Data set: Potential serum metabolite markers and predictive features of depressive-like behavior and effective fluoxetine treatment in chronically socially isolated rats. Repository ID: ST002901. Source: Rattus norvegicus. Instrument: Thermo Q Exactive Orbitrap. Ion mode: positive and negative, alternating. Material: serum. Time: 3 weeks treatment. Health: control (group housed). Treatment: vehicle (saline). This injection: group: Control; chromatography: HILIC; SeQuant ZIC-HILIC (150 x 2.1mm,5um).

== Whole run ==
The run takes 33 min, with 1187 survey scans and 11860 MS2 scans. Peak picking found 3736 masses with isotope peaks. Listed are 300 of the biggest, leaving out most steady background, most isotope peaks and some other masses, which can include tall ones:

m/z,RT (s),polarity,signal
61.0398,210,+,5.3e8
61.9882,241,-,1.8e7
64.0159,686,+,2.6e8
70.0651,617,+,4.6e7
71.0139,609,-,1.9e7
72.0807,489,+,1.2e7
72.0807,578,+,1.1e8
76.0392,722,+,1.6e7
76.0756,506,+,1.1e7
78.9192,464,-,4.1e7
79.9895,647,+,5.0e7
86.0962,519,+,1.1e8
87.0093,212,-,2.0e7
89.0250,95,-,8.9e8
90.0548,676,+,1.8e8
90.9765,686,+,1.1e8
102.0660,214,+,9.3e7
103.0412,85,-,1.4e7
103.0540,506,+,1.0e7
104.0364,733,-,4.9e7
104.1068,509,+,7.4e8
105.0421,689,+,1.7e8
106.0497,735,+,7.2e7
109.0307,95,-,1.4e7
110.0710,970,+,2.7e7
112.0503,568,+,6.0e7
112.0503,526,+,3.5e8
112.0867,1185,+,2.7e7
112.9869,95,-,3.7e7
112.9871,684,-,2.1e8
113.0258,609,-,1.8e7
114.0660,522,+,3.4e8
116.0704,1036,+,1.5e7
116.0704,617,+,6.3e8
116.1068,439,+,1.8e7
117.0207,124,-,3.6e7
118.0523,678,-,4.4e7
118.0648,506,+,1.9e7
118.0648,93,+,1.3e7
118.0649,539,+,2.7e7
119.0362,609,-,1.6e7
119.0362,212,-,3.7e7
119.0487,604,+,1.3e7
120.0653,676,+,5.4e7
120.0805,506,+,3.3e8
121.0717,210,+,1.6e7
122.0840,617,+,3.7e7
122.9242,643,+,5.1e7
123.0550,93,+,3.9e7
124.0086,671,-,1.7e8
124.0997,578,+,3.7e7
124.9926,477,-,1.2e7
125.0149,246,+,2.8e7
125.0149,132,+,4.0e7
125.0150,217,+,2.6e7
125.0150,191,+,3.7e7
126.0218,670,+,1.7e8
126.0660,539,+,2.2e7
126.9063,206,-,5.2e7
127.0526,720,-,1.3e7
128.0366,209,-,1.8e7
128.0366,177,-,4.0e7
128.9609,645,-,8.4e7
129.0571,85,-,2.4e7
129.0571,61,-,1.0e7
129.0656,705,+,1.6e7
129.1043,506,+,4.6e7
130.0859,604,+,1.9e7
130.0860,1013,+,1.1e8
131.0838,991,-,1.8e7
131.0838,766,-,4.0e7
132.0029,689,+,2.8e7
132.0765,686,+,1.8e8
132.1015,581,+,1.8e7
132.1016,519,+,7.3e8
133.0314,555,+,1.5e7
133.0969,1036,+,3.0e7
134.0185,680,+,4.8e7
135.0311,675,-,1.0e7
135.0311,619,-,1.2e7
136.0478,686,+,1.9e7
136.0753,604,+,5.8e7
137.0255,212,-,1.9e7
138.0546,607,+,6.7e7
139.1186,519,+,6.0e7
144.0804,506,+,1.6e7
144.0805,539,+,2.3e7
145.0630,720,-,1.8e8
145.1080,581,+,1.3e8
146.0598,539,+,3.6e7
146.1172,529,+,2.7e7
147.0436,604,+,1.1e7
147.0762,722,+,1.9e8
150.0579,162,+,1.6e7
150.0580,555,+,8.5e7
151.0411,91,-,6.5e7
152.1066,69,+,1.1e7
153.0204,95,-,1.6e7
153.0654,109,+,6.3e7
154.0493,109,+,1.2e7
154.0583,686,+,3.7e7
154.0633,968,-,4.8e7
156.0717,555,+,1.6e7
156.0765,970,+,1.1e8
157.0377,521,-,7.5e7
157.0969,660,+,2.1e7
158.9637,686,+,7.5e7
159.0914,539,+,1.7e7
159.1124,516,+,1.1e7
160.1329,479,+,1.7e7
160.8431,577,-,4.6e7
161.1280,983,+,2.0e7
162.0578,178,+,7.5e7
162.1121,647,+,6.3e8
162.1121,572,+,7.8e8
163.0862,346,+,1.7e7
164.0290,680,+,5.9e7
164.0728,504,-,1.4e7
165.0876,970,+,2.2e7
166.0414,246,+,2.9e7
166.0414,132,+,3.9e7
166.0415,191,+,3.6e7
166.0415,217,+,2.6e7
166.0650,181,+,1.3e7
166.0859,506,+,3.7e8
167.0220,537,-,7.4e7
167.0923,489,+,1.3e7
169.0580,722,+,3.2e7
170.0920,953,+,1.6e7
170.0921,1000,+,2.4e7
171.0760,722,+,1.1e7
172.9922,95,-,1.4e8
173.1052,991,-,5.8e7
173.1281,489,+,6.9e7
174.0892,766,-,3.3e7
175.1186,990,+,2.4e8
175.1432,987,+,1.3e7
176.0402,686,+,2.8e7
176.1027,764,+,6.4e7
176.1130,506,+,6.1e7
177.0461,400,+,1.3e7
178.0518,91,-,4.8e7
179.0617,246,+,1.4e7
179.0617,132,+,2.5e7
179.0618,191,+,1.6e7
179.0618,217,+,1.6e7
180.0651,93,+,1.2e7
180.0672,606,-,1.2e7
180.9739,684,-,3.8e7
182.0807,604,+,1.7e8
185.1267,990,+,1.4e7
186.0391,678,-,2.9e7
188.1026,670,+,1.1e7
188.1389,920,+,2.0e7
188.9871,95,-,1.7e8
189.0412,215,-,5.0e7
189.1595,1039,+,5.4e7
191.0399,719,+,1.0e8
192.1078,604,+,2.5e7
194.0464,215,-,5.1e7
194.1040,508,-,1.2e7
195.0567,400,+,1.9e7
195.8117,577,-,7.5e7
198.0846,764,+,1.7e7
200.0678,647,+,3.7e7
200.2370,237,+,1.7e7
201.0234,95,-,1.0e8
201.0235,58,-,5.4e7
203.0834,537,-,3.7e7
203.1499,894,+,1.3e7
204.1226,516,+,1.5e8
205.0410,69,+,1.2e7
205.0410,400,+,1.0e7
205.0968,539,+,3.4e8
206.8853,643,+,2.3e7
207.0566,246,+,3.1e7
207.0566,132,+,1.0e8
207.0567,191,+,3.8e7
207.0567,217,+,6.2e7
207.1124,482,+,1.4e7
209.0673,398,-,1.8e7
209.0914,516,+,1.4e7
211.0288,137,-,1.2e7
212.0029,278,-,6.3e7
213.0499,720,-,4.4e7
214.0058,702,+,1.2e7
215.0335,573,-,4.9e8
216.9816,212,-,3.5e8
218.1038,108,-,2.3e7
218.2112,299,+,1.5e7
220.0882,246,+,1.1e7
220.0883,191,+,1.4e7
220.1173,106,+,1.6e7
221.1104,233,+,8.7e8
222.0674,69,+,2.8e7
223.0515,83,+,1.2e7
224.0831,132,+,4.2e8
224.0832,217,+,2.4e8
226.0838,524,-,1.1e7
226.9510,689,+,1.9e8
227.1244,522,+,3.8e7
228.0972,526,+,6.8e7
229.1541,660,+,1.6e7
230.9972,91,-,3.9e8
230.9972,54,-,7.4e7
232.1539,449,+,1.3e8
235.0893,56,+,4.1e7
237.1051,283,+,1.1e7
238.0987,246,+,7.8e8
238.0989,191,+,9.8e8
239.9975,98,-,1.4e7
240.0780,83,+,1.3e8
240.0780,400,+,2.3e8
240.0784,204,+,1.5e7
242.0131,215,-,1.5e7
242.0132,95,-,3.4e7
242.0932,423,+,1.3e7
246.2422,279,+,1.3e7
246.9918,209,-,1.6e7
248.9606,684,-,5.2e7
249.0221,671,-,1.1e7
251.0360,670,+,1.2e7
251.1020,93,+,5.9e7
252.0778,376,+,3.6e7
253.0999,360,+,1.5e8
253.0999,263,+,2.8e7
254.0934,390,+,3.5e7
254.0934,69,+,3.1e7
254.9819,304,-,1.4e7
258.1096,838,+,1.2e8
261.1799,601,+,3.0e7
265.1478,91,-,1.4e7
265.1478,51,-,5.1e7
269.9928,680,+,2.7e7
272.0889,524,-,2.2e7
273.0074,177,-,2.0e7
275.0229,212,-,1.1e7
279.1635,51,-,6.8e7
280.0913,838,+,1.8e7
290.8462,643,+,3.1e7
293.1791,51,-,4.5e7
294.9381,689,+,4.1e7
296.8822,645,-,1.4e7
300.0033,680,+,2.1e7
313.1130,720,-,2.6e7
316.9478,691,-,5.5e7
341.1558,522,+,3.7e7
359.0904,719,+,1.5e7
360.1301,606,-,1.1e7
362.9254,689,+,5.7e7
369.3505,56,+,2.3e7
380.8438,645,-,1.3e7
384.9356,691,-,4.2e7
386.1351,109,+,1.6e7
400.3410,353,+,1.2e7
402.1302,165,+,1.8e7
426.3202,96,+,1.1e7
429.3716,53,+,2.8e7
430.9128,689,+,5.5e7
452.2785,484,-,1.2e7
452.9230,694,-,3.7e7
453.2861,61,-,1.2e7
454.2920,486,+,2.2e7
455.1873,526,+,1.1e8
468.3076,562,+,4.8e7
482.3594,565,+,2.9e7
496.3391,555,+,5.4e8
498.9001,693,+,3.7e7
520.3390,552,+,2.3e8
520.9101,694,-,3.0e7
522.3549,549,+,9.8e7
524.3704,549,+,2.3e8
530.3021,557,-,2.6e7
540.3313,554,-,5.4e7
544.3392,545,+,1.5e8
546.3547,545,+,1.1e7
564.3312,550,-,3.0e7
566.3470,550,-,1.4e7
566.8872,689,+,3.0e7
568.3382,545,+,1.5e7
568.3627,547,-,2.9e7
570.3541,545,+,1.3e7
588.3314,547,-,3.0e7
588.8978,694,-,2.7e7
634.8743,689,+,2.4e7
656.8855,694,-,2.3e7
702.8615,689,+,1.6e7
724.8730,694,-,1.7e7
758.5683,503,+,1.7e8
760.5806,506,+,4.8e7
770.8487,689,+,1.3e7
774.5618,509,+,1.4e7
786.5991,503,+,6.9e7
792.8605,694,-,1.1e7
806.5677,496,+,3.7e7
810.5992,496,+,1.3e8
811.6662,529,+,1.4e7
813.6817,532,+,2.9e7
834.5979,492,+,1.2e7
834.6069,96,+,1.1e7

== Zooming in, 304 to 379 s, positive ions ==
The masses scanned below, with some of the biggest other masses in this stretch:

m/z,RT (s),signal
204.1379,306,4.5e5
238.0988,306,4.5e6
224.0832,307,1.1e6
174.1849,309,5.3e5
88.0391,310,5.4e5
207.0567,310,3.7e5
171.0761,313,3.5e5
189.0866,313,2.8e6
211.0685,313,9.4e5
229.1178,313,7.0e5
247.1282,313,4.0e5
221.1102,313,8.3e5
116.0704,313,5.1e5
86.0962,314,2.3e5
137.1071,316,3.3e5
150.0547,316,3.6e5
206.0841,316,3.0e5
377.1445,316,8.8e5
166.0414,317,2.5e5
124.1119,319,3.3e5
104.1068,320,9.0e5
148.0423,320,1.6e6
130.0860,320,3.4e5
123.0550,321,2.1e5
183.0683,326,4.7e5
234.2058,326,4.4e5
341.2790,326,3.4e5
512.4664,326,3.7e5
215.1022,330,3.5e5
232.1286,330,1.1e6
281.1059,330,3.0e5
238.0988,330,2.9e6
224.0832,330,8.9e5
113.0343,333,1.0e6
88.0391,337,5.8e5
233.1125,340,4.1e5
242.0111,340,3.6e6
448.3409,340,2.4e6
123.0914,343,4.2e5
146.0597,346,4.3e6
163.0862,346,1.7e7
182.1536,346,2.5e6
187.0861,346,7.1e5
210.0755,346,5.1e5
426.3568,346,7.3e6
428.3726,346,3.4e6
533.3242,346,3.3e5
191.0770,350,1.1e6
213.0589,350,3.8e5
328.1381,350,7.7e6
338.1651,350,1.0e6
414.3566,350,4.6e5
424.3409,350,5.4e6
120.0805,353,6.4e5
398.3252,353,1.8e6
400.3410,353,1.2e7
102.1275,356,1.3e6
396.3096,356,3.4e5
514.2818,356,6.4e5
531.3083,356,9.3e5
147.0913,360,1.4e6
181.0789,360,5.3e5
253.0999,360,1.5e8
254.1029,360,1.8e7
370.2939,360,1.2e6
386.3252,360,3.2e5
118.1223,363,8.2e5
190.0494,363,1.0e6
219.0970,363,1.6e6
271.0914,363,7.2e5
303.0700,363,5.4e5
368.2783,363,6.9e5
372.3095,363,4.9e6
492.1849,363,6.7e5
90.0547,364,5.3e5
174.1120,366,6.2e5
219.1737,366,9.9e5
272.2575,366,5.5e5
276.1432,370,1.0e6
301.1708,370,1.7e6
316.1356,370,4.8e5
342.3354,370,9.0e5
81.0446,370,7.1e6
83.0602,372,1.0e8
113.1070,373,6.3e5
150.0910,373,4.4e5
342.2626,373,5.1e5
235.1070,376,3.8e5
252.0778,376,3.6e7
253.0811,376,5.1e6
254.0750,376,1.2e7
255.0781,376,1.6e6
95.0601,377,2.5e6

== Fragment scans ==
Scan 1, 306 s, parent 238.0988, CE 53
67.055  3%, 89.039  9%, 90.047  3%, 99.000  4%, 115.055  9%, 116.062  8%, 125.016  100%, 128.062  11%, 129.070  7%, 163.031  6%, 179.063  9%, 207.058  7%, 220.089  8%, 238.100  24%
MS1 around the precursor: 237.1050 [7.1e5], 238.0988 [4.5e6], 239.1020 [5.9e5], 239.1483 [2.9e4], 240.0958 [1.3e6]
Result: Ketamine, C13H16ClNO, [M+H]+, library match (level 2). SMILES CNC1(c2ccccc2Cl)CCCCC1=O. Class: Benzenoids / Benzene and substituted derivatives.
Assigned peaks: 67.055 = C5H7+; 89.039 = C7H5+; 99.000 = C5H4Cl+; 115.055 = C9H7+; 125.016 = C7H6Cl+ chlorobenzyl; 128.062 = C10H8+•; 129.070 = C10H9+; 163.031 = C10H8Cl+ (C3H9NO lost); 238.100 = C13H17ClNO+ precursor

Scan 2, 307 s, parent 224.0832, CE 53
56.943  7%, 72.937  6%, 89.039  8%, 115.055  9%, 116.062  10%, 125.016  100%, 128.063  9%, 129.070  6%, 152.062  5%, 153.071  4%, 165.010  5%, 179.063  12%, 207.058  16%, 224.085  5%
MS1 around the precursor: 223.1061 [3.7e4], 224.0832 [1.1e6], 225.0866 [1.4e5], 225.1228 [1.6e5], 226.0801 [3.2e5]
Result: Ion formula C12H15ClNO+; adduct and structure open. Estimated probability 1.00. Class: Benzene and substituted derivatives.
Assigned peaks: 89.039 = C7H5+; 115.055 = C9H7+; 125.016 = C7H6Cl+ (C5H9NO lost); 129.070 = C10H9+ (C2H6ClNO lost); 165.010 = C9H6ClO+ (C3H9N lost); 179.063 = C11H12Cl+ (CH3NO lost); 207.058 = C12H12ClO+ (NH3 lost); 224.085 = C12H15ClNO+ precursor

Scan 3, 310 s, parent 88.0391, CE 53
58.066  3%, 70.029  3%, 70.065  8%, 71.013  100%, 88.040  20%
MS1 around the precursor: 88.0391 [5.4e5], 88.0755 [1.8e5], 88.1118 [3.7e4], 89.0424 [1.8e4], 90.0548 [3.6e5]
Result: Ion formula C3H6NO2+; adduct and structure open. Estimated probability 1.00.
Assigned peaks: 71.013 = C3H3O2+ (NH3 lost); 88.040 = C3H6NO2+ precursor

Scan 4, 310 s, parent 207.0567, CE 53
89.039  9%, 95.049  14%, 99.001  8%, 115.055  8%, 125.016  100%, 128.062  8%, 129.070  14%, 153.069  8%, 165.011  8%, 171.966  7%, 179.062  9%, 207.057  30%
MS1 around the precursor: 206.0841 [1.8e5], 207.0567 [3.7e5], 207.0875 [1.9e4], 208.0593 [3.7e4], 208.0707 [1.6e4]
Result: Ion formula C12H12ClO+; adduct and structure open. Estimated probability 0.99.
Assigned peaks: 89.039 = C7H5+; 95.049 = C6H7O+; 99.001 = C5H4Cl+; 115.055 = C9H7+ (C3H5ClO lost); 125.016 = C7H6Cl+ (C5H6O lost); 129.070 = C10H9+ (C2H3ClO lost); 165.011 = C9H6ClO+ (C3H6 lost); 179.062 = C11H12Cl+ (CO lost); 207.057 = C12H12ClO+ precursor
Ranked candidates for C12H13ClO2 [M+H-H2O]+: 2-(2-chlorophenyl)-2-hydroxycyclohexan-1-one, O=C1CCCCC1(O)c1ccccc1Cl (0.15); other (0.85)

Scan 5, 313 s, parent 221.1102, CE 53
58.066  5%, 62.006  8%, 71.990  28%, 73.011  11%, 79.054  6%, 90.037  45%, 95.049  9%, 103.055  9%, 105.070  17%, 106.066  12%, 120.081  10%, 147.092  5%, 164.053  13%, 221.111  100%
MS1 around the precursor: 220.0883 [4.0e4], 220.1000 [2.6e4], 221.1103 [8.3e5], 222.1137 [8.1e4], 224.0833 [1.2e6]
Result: [M+H]+ of C12H16N2S. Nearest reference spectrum Xylazine, Cc1cccc(C)c1NC1=NCCCS1; the fit is partial, so an isomer is as likely. Compound class: Benzenoids > Benzene and substituted derivatives.
Assigned peaks: 58.066 = C3H8N+; 62.006 = CH4NS+; 71.990 = C2H2NS+; 73.011 = C3H5S+; 90.037 = C3H8NS+; 103.055 = C8H7+; 105.070 = C8H9+; 106.066 = C7H8N+; 120.081 = C8H10N+; 147.092 = C9H11N2+ (C3H6S lost); 164.053 = C9H10NS+ (C3H7N lost); 221.111 = C12H17N2S+ precursor

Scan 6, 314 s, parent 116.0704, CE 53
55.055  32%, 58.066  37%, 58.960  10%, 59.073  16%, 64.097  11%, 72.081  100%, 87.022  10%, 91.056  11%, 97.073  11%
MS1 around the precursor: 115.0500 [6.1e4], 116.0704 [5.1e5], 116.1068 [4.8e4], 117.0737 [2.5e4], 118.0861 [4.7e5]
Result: Ion formula C5H10NO2+; adduct and structure open. Estimated probability 1.00.
Assigned peaks: 55.055 = C4H7+ (CH3NO2 lost); 58.066 = C3H8N+ (C2H2O2 lost); 72.081 = C4H10N+ (CO2 lost)

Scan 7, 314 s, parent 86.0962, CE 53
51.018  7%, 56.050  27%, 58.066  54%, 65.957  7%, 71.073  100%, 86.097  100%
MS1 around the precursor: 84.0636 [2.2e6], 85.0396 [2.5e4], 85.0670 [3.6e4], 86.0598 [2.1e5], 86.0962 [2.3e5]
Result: Ion formula C5H12N+; adduct and structure open. Estimated probability 1.00. Class: Organonitrogen compounds.
Assigned peaks: 56.050 = C3H6N+ (C2H6 lost); 58.066 = C3H8N+ (C2H4 lost); 86.097 = C5H12N+ precursor

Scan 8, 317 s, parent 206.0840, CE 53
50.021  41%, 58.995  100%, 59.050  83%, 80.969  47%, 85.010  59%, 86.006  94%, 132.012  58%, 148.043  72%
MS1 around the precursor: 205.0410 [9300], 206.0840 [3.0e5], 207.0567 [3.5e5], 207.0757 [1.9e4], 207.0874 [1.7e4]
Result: Ion formula probably C8H16NO3S+. Estimated probability 0.87.
Assigned peaks: 58.995 = C2H3S+; 59.050 = C3H7O+; 85.010 = C4H5S+; 86.006 = C3H4NS+; 132.012 = C4H6NO2S+ (C4H10O lost); 148.043 = C5H10NO2S+ (C3H6O lost)

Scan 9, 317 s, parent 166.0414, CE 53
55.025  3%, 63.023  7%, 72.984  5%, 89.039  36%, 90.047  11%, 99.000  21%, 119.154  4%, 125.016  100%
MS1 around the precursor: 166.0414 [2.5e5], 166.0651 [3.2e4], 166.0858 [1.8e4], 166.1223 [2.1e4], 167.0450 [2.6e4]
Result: Ion formula C9H9ClN+; adduct and structure open. Estimated probability 0.99. Class: Benzene and substituted derivatives.
Assigned peaks: 63.023 = C5H3+; 72.984 = C3H2Cl+ (C6H7N lost); 89.039 = C7H5+ (C2H4ClN lost); 90.047 = C7H6+•; 99.000 = C5H4Cl+ (C4H5N lost); 125.016 = C7H6Cl+ (C2H3N lost)

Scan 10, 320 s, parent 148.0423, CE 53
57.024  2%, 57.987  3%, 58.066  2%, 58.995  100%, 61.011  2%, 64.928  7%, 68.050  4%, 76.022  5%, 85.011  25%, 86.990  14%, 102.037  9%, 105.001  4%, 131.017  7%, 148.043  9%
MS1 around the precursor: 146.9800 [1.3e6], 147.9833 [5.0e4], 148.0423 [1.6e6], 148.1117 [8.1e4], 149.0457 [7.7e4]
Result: Ion formula C5H10NO2S+; adduct and structure open. Estimated probability 1.00. Class: Carboxylic acids and derivatives.
Assigned peaks: 58.995 = C2H3S+ (C3H7NO2 lost); 76.022 = C2H6NS+ (C3H4O2 lost); 85.011 = C4H5S+ (CH5NO2 lost); 86.990 = C3H3OS+ (C2H7NO lost); 102.037 = C4H8NS+ (CH2O2 lost); 105.001 = C3H5O2S+ (C2H5N lost); 131.017 = C5H7O2S+ (NH3 lost); 148.043 = C5H10NO2S+ precursor

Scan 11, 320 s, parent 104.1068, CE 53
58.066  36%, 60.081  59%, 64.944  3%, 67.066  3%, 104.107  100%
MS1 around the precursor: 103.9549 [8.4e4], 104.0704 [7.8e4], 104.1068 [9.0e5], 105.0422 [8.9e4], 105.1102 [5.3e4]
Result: Ion formula C5H14NO+; adduct and structure open. Estimated probability 1.00. Class: Organonitrogen compounds.
Assigned peaks: 58.066 = C3H8N+ (C2H6O lost); 60.081 = C3H10N+ (C2H4O lost); 104.107 = C5H14NO+ precursor

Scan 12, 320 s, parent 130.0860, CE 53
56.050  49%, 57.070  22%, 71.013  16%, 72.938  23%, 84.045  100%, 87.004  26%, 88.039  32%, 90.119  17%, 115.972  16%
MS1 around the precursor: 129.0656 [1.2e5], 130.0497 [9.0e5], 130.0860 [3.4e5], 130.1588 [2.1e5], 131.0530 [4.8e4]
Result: Ion formula C6H12NO2+; adduct and structure open. Estimated probability 0.98.
Assigned peaks: 56.050 = C3H6N+ (C3H6O2 lost); 57.070 = C4H9+ (C2H3NO2 lost); 71.013 = C3H3O2+ (C3H9N lost); 84.045 = C4H6NO+ (C2H6O lost); 88.039 = C3H6NO2+ (C3H6 lost)

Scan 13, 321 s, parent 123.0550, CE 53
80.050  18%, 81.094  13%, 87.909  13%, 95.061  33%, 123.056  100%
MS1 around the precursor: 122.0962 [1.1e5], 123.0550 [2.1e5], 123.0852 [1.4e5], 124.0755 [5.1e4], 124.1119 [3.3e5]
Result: Ion formula C6H7N2O+; adduct and structure open. Estimated probability 0.98.
Assigned peaks: 80.050 = C5H6N+ (HNCO lost); 95.061 = C5H7N2+ (CO lost); 123.056 = C6H7N2O+ precursor
Ranked candidates: gaboxadol, Oc1noc2c1CCNC2 as [M+H-H2O]+ (0.10); 4-prop-2-enylimidazol-2-one, C=CCC1=NC(=O)N=C1 as [M+H]+ (0.04); CC1=NNC(=O)C12C=C2 as [M+H]+ (in silico) (0.03); other (0.83)

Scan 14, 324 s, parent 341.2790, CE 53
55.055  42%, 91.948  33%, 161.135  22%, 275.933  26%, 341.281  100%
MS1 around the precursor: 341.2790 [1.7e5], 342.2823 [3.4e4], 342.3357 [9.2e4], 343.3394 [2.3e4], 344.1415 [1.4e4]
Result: Ion formula probably C19H37N2O3+.

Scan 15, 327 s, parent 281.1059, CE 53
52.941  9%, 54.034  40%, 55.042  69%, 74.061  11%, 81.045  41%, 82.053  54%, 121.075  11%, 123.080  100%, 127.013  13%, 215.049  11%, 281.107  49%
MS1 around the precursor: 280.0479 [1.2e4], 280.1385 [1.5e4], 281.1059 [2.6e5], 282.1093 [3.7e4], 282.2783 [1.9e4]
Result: Ion formula probably C12H17N4O2S+. Estimated probability 0.73.
Assigned peaks: 54.034 = C3H4N+; 81.045 = C4H5N2+; 123.080 = C6H9N3+•; 281.107 = C12H17N4O2S+ precursor

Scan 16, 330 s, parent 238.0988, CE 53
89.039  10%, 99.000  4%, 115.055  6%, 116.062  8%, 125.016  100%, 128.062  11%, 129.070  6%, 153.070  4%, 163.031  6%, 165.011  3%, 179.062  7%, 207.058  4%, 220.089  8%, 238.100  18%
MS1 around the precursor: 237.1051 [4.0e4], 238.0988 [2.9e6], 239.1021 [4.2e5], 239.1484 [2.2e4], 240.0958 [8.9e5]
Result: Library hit: Ketamine; C13H16ClNO; [M+H]+; CNC1(c2ccccc2Cl)CCCCC1=O. Stereochemistry is not determined. (Benzene and substituted derivatives).
Assigned peaks: 89.039 = C7H5+; 99.000 = C5H4Cl+; 115.055 = C9H7+; 125.016 = C7H6Cl+ chlorobenzyl; 128.062 = C10H8+•; 129.070 = C10H9+; 163.031 = C10H8Cl+ (C3H9NO lost); 165.011 = C9H6ClO+ (C4H11N lost); 238.100 = C13H17ClNO+ precursor

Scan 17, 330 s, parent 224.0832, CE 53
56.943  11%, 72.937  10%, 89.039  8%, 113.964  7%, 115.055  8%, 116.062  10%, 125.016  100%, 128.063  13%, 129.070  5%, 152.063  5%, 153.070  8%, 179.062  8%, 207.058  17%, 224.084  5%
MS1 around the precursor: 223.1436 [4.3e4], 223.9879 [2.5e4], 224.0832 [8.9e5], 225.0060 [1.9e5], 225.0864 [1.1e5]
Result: Ion formula C12H15ClNO+; adduct and structure open. Estimated probability 1.00.
Assigned peaks: 89.039 = C7H5+; 115.055 = C9H7+; 116.062 = C9H8+•; 125.016 = C7H6Cl+ (C5H9NO lost); 128.063 = C10H8+•; 129.070 = C10H9+ (C2H6ClNO lost); 179.062 = C11H12Cl+ (CH3NO lost); 207.058 = C12H12ClO+ (NH3 lost); 224.084 = C12H15ClNO+ precursor

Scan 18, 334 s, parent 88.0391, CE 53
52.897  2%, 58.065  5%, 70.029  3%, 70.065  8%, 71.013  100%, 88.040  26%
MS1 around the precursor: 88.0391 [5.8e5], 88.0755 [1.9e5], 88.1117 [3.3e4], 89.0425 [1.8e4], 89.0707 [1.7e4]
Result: Ion formula C3H6NO2+; adduct and structure open. Estimated probability 1.00.
Assigned peaks: 71.013 = C3H3O2+ (NH3 lost); 88.040 = C3H6NO2+ precursor

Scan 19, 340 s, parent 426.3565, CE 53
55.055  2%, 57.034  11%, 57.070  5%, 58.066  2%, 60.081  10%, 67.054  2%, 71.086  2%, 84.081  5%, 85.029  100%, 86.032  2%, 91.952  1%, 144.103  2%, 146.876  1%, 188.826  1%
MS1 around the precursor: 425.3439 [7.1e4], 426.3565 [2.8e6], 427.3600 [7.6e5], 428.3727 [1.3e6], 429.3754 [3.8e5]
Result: Ion formula C25H48NO4+; adduct and structure open. Estimated probability 1.00. Class: Fatty Acyls.
Assigned peaks: 57.034 = C3H5O+; 57.070 = C4H9+; 60.081 = C3H10N+; 84.081 = C5H10N+; 85.029 = C4H5O2+

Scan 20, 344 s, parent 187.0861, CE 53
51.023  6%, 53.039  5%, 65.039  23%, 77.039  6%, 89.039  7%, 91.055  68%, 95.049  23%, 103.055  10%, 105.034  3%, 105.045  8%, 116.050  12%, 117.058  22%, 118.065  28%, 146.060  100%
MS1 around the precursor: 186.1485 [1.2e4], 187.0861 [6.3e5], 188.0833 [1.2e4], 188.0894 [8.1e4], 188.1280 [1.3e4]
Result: Ion formula C11H11N2O+; adduct and structure open. Estimated probability 0.99.
Assigned peaks: 51.023 = C4H3+; 53.039 = C4H5+; 65.039 = C5H5+; 77.039 = C6H5+; 89.039 = C7H5+ (C4H6N2O lost); 91.055 = C7H7+ (C4H4N2O lost); 95.049 = C6H7O+ (C5H4N2 lost); 103.055 = C8H7+ (C3H4N2O lost); 105.045 = C6H5N2+ (C5H6O lost); 116.050 = C8H6N+ (C3H5NO lost); 117.058 = C8H7N+•; 118.065 = C8H8N+ (C3H3NO lost); 146.060 = C9H8NO+ (C2H3N lost)

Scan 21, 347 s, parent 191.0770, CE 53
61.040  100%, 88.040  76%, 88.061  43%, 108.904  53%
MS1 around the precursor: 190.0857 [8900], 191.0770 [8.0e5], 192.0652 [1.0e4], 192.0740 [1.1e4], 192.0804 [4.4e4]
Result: Ion formula C5H11N4O4+; adduct and structure open. Estimated probability 0.96. Class: Carboxylic acids and derivatives.
Assigned peaks: 88.040 = C3H6NO2+

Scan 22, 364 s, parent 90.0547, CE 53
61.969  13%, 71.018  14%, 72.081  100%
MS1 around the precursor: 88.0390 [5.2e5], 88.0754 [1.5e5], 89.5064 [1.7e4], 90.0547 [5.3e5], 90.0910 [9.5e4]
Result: Ion formula C3H8NO2+; adduct and structure open. Much of the strong signal is not assigned to this ion.

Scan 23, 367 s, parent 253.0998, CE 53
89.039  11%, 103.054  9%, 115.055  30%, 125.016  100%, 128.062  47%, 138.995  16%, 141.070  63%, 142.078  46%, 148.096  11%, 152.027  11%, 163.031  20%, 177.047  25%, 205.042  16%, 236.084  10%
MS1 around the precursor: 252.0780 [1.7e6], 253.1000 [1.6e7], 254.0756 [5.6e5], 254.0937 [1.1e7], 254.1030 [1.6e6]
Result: Ion formula C12H17N2O2S+; adduct and structure open. A better scan would help confirm this.

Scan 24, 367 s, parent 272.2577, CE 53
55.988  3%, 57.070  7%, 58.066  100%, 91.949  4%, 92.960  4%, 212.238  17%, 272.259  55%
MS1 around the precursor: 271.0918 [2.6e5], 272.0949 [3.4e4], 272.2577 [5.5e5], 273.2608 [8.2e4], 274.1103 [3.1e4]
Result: Ion formula C16H34NO2+; adduct and structure open. Estimated probability 1.00.
Assigned peaks: 57.070 = C4H9+; 58.066 = C3H8N+; 212.238 = C14H30N+ (C2H4O2 lost); 272.259 = C16H34NO2+ precursor
Ranked candidates for C16H33NO2 [M+H]+: 2-(Dodecyldimethylammonio)acetate, CCCCCCCCCCCC[N+](C)(C)CC(=O)[O-] (0.11); methyl 2-[dodecyl(methyl)amino]acetate, CCCCCCCCCCCCN(C)CC(=O)OC (0.04); other (0.85)

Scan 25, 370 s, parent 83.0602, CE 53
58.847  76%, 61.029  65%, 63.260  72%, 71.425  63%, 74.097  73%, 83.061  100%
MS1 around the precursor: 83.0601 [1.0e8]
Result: C4H7N2+; most likely C4H6N2 as [M+H]+. No structure assigned. Much of the strong signal is not assigned to this ion.

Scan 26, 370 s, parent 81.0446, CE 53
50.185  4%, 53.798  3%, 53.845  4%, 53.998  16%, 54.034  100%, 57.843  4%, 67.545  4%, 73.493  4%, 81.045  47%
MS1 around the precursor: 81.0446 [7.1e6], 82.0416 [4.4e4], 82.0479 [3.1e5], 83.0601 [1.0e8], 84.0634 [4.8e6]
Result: C4H5N2+; most likely C4H4N2 as [M+H]+. No structure assigned. Estimated probability 0.88.
Assigned peaks: 54.034 = C3H4N+ (HCN lost); 81.045 = C4H5N2+ precursor
Ranked candidates for C4H4N2 [M+H]+: Pyrimidine, c1cncnc1 (0.29); Pyridazine, c1ccnnc1 (0.07); Pyrazine, c1cnccn1 (0.07); other (0.57)

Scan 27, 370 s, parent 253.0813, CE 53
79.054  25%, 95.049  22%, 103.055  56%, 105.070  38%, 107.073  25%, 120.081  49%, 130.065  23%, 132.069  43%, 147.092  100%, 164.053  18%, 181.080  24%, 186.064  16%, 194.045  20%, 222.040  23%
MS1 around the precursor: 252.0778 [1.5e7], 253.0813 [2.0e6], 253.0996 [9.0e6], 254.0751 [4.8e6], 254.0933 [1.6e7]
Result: C13H15ClNO2+; most likely C13H14ClNO2 as [M+H]+. No structure assigned. What was isolated is the M+1 isotope of that ion. Estimated probability 0.85. The spectrum may be mixed.

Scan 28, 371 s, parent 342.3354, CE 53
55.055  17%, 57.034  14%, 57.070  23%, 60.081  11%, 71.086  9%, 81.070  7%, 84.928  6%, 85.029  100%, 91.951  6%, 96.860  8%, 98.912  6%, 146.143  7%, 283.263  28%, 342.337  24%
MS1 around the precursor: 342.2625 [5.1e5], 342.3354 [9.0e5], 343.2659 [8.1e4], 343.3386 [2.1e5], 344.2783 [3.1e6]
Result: Ion formula probably C21H44NO2+. Estimated probability 0.75.
Assigned peaks: 55.055 = C4H7+; 57.034 = C3H5O+; 57.070 = C4H9+; 60.081 = C3H10N+; 71.086 = C5H11+; 81.070 = C6H9+; 85.029 = C4H5O2+; 283.263 = C18H35O2+ (C3H9N lost); 342.337 = C21H44NO2+ precursor
Ranked candidates for C21H44NO2 [M]+: hexadecanoylcholine, CCCCCCCCCCCCCCCC(=O)OCC[N+](C)(C)C (0.19); other (0.81)

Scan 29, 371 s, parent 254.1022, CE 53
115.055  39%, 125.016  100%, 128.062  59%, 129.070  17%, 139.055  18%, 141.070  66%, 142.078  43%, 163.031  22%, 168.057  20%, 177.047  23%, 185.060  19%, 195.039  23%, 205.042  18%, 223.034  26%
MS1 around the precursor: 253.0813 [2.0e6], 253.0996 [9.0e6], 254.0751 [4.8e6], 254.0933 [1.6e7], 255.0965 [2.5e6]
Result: Ion formula probably C12H17N2O2S+. What was isolated is the M+1 isotope of that ion. The spectrum may be mixed.

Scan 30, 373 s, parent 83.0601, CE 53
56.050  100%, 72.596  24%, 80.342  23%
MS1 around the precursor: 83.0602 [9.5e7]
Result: C4H7N2+; most likely C4H6N2 as [M+H]+. No structure assigned. A better scan would help confirm this. Estimated probability 0.71.
Assigned peaks: 56.050 = C3H6N+ (HCN lost)
Ranked candidates for C4H6N2 [M+H]+: Fomepizole, Cc1cn[nH]c1 (0.33); 1-Methylimidazole, Cn1ccnc1 (0.11); 4-methylimidazole, Cc1cnc[nH]1 (0.05); other (0.51)

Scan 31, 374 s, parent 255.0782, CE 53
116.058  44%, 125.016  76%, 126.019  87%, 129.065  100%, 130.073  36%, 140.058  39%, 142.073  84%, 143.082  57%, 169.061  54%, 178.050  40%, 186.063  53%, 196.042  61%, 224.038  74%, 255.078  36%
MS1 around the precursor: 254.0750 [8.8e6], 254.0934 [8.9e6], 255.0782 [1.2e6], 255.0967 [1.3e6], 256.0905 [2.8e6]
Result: Losses from the precursor: CH5N to 224.038. The spectrum may be mixed.

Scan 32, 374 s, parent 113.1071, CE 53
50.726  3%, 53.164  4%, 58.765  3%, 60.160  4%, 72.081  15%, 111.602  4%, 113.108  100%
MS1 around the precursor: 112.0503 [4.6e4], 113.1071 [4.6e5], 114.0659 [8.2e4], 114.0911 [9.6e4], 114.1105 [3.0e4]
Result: Ion formula C6H13N2+; adduct and structure open. A better scan would help confirm this.

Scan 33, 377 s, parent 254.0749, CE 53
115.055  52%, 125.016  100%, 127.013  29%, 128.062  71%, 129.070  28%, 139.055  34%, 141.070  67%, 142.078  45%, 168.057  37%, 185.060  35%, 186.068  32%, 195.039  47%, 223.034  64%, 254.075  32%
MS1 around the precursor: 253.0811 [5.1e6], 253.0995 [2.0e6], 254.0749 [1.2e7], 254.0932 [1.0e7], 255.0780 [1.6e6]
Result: Likely calcium adduct ion: CaC10H18N2OS+. Estimated probability 0.55.

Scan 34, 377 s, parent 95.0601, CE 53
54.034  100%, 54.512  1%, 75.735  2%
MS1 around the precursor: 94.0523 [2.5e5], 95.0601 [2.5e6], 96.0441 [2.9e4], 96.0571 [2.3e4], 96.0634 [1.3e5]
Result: Ion formula C5H7N2+; adduct and structure open. A better scan would help confirm this. Estimated probability 0.95.
Assigned peaks: 54.034 = C3H4N+ (C2H3N lost)

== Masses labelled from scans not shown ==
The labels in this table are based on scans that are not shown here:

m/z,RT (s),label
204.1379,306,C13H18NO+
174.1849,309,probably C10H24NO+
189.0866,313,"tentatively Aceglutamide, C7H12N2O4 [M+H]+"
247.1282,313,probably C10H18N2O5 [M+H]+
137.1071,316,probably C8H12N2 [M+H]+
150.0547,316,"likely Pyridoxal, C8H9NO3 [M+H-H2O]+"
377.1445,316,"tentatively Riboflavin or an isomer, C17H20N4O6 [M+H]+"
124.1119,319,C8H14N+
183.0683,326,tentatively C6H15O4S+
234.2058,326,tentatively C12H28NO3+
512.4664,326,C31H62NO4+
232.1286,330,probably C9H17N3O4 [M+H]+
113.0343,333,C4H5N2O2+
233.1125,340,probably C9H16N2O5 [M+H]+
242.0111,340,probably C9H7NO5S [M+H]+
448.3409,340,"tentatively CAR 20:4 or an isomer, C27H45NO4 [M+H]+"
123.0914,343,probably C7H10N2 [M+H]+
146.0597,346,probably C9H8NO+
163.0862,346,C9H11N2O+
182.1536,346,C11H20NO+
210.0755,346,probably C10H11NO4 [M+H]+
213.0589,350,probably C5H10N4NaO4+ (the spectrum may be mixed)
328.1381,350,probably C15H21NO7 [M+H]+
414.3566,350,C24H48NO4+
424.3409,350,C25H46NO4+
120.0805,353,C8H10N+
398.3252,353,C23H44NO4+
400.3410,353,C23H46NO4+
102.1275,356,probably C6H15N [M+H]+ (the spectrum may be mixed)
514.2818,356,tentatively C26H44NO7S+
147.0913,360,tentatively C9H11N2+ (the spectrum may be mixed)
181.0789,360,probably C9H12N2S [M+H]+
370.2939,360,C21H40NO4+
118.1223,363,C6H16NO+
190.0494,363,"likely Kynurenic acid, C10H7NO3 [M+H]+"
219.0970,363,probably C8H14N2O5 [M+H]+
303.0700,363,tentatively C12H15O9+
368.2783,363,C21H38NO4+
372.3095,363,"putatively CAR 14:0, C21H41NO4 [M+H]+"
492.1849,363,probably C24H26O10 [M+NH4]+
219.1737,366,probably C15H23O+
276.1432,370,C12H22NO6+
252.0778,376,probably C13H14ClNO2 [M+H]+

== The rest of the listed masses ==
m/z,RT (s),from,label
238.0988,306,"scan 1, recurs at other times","putatively Ketamine, C13H16ClNO [M+H]+ (perhaps background, or a peak's tail)"
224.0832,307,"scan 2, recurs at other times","C12H15ClNO+ (perhaps background, or a peak's tail)"
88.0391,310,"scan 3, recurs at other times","C3H6NO2+ (perhaps background, or a peak's tail)"
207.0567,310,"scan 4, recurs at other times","C12H12ClO+ (perhaps background, or a peak's tail)"
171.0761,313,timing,probably [M+H-H2O]+ of the molecule that gives 189.0866 (tentatively Aceglutamide)
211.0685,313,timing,probably [M+Na]+ of the molecule that gives 189.0866 (tentatively Aceglutamide)
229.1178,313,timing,probably [M+H-H2O]+ of the molecule that gives 247.1282 (C10H18N2O5)
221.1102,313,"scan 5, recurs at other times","tentatively Xylazine or an isomer, C12H16N2S [M+H]+ (perhaps background, or a peak's tail)"
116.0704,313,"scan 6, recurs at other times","C5H10NO2+ (perhaps background, or a peak's tail)"
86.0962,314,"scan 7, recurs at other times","C5H12N+ (perhaps background, or a peak's tail)"
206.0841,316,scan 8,tentatively C8H16NO3S+
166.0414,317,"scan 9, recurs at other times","C9H9ClN+ (perhaps background, or a peak's tail)"
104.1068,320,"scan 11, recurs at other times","C5H14NO+ (perhaps background, or a peak's tail)"
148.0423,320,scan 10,C5H10NO2S+
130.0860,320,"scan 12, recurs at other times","C6H12NO2+ (perhaps background, or a peak's tail)"
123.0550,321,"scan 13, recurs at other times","C6H7N2O+ (perhaps background, or a peak's tail)"
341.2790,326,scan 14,tentatively C19H37N2O3+
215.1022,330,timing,probably [M+H-NH3]+ of the molecule that gives 232.1286 (C9H17N3O4)
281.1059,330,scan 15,tentatively C12H17N4O2S+
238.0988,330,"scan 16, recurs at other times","putatively Ketamine, C13H16ClNO [M+H]+ (perhaps background, or a peak's tail)"
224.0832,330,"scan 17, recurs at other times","C12H15ClNO+ (perhaps background, or a peak's tail)"
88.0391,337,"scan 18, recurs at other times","C3H6NO2+ (perhaps background, or a peak's tail)"
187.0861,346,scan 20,C11H11N2O+
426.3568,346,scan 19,C25H48NO4+
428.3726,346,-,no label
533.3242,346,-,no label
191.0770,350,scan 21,C5H11N4O4+
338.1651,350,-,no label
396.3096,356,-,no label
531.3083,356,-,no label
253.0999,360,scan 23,probably C12H17N2O2S+
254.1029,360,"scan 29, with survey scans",probably an isotope peak of 253.0999
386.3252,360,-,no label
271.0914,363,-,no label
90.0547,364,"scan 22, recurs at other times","probably C3H8NO2+ (the spectrum may be mixed) (perhaps background, or a peak's tail)"
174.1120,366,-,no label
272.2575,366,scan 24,C16H34NO2+
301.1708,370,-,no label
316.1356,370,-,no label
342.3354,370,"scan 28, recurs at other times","tentatively C21H44NO2+ (perhaps background, or a peak's tail)"
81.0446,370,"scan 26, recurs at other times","probably C4H4N2 [M+H]+ (perhaps background, or a peak's tail)"
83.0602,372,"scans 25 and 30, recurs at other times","probably C4H6N2 [M+H]+ (the spectrum may be mixed) (perhaps background, or a peak's tail)"
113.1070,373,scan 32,probably C6H13N2+
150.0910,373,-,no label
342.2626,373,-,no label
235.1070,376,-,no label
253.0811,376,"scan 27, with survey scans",probably an isotope peak of 252.0778
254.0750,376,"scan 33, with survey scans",probably an isotope peak of 252.0778
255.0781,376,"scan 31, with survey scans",probably an isotope peak of 252.0778
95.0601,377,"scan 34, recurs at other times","probably C5H7N2+ (perhaps background, or a peak's tail)"

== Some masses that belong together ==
- At 313 s, 3 masses probably come from one molecule, tentatively Aceglutamide (C7H12N2O4): 189.0866 [M+H]+, 211.0685 [M+Na]+ and 171.0761 [M+H-H2O]+.
- At 313 s, 2 masses probably come from one molecule, C10H18N2O5: 247.1282 [M+H]+ and 229.1178 [M+H-H2O]+.
- At 330 s, 2 masses probably come from one molecule, C9H17N3O4: 232.1286 [M+H]+ and 215.1022 [M+H-NH3]+.